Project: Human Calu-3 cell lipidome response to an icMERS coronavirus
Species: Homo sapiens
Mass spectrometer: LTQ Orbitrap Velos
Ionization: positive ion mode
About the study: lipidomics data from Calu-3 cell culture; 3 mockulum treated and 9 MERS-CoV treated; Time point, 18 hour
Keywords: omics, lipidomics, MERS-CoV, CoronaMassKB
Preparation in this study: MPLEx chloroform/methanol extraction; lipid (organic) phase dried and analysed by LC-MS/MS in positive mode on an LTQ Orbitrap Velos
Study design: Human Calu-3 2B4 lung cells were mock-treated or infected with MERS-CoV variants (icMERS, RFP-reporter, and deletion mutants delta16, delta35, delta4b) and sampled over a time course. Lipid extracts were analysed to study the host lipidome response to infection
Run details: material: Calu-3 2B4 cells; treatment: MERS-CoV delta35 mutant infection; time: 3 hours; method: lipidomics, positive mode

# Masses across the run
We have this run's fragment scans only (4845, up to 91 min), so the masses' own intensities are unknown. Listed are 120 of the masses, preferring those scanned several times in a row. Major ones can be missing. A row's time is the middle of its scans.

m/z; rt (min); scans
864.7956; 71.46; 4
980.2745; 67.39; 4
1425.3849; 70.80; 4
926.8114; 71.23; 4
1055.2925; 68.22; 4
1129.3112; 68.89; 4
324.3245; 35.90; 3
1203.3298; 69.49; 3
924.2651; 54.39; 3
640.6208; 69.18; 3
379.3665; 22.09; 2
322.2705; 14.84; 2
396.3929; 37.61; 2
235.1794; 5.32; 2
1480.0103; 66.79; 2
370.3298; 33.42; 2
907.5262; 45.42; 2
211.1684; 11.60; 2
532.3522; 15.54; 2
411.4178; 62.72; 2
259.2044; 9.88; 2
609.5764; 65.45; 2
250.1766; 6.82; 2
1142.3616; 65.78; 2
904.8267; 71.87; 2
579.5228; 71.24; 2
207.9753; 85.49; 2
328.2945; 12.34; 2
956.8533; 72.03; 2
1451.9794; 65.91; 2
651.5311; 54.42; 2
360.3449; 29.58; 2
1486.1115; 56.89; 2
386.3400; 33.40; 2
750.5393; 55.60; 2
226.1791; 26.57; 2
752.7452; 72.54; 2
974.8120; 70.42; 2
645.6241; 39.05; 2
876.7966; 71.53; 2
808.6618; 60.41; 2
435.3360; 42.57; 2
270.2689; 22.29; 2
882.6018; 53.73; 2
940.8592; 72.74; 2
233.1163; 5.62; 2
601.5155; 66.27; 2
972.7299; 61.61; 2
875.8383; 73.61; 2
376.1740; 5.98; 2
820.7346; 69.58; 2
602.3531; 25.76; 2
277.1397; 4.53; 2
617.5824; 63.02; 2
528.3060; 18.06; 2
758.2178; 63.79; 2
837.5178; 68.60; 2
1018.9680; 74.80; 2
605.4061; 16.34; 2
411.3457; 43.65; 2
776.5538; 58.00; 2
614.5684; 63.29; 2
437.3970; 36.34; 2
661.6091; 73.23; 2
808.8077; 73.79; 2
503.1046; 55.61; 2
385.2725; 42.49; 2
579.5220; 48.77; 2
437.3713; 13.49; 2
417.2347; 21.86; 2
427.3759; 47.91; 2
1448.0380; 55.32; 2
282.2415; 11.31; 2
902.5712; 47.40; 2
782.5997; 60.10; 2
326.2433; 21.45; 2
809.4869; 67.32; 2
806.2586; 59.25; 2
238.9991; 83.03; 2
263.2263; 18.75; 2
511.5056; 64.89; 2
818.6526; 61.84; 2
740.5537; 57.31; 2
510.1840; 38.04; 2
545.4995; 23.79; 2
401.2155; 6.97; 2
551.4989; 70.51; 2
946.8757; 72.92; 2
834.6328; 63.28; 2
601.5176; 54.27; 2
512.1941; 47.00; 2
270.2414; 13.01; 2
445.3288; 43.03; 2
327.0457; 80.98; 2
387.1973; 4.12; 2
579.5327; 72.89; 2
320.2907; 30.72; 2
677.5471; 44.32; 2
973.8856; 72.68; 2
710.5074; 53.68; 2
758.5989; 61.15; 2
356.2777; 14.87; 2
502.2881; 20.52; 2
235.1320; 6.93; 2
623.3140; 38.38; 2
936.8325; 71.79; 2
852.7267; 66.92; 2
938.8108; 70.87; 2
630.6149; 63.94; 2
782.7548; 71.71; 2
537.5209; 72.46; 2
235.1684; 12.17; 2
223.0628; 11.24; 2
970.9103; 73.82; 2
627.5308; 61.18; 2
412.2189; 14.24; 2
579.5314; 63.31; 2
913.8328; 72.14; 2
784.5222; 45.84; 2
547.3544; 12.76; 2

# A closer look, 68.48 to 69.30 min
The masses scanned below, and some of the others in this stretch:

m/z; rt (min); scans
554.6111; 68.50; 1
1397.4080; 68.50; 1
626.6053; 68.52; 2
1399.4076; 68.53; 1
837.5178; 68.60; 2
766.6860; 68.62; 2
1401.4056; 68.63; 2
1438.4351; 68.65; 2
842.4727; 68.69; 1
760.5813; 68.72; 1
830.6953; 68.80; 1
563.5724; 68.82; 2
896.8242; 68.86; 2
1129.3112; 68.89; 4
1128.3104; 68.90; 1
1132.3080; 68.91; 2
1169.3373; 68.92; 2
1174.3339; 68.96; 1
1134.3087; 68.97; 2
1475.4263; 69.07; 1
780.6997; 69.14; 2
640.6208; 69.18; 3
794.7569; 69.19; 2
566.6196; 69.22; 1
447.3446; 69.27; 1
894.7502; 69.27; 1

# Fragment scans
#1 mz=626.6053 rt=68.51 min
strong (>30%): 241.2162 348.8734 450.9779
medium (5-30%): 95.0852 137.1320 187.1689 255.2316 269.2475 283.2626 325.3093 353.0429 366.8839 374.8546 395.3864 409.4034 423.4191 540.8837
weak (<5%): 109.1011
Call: Ion formula C39H80NO4+; adduct and structure open. This scan alone may not settle the call. Much of the strong signal is not assigned to this ion.

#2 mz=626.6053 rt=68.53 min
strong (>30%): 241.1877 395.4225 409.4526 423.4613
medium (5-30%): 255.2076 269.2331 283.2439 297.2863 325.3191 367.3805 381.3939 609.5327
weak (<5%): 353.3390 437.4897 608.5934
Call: Tentative composition C39H80NO4+. This scan alone may not settle the call.

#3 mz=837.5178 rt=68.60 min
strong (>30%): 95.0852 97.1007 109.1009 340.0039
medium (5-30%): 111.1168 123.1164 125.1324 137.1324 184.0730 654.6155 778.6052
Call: Fragments with one fitting formula: 137.1324 C10H17+, 125.1324 C9H17+, 123.1164 C9H15+, 111.1168 C8H15+, 109.1009 C8H13+, 97.1007 C7H13+, 95.0852 C7H11+. Formula: undetermined. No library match.

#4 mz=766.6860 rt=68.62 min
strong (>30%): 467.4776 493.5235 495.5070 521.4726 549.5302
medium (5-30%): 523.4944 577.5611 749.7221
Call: Tentative composition C47H92NO6+. This scan alone may not settle the call.

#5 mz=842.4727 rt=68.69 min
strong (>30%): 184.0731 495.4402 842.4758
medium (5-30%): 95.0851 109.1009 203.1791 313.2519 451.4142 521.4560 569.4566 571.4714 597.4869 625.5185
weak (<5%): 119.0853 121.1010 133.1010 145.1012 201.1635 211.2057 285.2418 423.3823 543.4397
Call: Fragments with one fitting formula: 145.1012 C11H13+, 133.1010 C10H13+, 121.1010 C9H13+, 119.0853 C9H11+, 109.1009 C8H13+, 95.0851 C7H11+. Formula: undetermined. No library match.

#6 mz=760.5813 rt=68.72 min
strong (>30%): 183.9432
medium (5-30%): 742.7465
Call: Ion formula C42H83NO8P+; adduct and structure open. This scan alone may not settle the call.

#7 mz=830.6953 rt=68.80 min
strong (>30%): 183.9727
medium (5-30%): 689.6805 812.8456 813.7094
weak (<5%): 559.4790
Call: Tentative composition C48H97NO7P+. This scan alone may not settle the call. Much of the strong signal is not assigned to this ion.

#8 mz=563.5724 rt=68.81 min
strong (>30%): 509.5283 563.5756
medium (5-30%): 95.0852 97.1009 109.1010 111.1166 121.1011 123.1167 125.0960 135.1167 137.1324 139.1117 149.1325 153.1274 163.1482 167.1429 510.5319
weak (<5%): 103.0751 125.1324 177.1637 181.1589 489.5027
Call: Tentative composition C38H75O2+. This scan alone may not settle the call.
Peaks:
  95.0852 = C7H11+
  97.1009 = C7H13+
  103.0751 = C5H11O2+
  109.1010 = C8H13+
  111.1166 = C8H15+
  121.1011 = C9H13+
  123.1167 = C9H15+
  125.0960 = C8H13O+
  125.1324 = C9H17+
  135.1167 = C10H15+
  137.1324 = C10H17+
  139.1117 = C9H15O+
  149.1325 = C11H17+
  153.1274 = C10H17O+
  163.1482 = C12H19+
  167.1429 = C11H19O+
  177.1637 = C13H21+
  181.1589 = C12H21O+
  489.5027 = C34H65O+ loss of C4H10O
  509.5283 = C34H69O2+ loss of C4H6
  563.5756 = precursor

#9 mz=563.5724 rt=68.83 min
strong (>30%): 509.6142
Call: Likely inorganic or metal-containing ion.

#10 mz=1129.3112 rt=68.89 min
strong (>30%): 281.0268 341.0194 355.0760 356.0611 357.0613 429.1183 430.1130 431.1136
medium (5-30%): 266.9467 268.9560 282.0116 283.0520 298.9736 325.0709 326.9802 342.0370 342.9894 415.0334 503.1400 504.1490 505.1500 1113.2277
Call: Likely siloxane background ion. This scan alone may not settle the call.

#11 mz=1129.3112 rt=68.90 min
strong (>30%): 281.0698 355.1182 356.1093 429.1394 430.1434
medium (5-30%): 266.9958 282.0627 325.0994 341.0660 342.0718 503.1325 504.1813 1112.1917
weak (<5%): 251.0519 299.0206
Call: Likely siloxane background ion. This scan alone may not settle the call.

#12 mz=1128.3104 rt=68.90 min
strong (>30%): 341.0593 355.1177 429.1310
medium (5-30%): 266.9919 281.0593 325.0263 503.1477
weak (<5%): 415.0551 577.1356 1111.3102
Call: Likely siloxane background ion. This scan alone may not settle the call.

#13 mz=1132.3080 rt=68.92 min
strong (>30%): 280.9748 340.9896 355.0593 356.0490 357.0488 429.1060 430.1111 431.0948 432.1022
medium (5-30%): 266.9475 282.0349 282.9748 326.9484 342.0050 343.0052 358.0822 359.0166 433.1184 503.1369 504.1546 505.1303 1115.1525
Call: Likely siloxane background ion. This scan alone may not settle the call.

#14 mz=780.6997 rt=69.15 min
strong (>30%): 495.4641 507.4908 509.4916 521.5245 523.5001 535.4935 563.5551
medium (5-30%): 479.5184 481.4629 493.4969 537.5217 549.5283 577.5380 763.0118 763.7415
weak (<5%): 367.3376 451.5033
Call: Tentative composition C48H94NO6+. This scan alone may not settle the call.
Peaks:
  479.5184 = C33H67O+
  481.4629 = C31H61O3+
  493.4969 = C33H65O2+
  509.4916 = C33H65O3+
  537.5217 = C35H69O3+

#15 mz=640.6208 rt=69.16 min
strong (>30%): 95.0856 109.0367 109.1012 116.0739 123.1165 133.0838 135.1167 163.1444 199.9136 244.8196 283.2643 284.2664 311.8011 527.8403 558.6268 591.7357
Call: Tentative composition C40H82NO4+.

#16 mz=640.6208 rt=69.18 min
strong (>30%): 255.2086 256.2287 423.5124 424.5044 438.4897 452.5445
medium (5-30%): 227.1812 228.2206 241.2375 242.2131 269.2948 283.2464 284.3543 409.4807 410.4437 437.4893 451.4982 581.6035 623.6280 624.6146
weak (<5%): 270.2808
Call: Tentative composition C40H82NO4+. This scan alone may not settle the call.

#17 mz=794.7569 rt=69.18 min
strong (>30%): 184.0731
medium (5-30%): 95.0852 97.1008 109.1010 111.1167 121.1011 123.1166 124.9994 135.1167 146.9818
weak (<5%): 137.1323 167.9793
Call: Fragments with one fitting formula: 135.1167 C10H15+, 123.1166 C9H15+, 121.1011 C9H13+, 111.1167 C8H15+, 109.1010 C8H13+, 97.1008 C7H13+, 95.0852 C7H11+. Formula: undetermined. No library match.

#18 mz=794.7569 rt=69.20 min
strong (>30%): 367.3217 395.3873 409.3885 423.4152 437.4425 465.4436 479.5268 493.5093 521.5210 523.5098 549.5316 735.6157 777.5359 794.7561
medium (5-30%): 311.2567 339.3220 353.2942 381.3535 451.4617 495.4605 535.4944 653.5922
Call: Ion formula C50H100NO5+; adduct and structure open. This scan alone may not settle the call.

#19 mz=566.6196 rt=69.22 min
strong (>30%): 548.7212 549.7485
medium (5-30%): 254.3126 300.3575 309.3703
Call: Likely inorganic or metal-containing ion.

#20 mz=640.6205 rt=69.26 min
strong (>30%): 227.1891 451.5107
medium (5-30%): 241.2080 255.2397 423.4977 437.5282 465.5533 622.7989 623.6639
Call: Ion formula C40H82NO4+; adduct and structure open. This scan alone may not settle the call.

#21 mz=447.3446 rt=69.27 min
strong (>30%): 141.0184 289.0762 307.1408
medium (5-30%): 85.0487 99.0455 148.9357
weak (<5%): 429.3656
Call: Tentative composition C28H47O4+. This scan alone may not settle the call. Much of the strong signal is not assigned to this ion.

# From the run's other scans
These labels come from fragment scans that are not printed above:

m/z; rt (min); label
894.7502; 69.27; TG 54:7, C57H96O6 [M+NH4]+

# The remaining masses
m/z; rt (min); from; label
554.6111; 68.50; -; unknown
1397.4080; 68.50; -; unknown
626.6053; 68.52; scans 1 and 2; probably C39H80NO4+ (the spectrum may be mixed)
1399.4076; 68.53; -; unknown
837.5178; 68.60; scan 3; unknown
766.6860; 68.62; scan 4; tentatively C47H92NO6+
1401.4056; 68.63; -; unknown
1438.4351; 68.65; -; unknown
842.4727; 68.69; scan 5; unknown
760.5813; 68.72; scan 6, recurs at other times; probably C42H83NO8P+ (perhaps background, or a peak's tail)
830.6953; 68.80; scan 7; tentatively C48H97NO7P+ (the spectrum may be mixed)
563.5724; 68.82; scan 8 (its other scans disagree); tentatively C38H75O2+
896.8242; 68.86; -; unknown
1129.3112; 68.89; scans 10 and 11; probably a siloxane background ion
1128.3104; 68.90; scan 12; probably a siloxane background ion
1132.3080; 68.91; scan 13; probably a siloxane background ion
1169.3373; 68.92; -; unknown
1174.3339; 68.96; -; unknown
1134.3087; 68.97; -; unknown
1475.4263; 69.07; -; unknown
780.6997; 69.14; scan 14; tentatively C48H94NO6+
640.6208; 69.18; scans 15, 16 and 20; tentatively C40H82NO4+
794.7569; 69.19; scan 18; probably C50H100NO5+
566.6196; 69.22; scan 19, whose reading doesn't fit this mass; unknown
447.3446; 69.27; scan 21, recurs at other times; tentatively C28H47O4+ (the spectrum may be mixed) (perhaps background, or a peak's tail)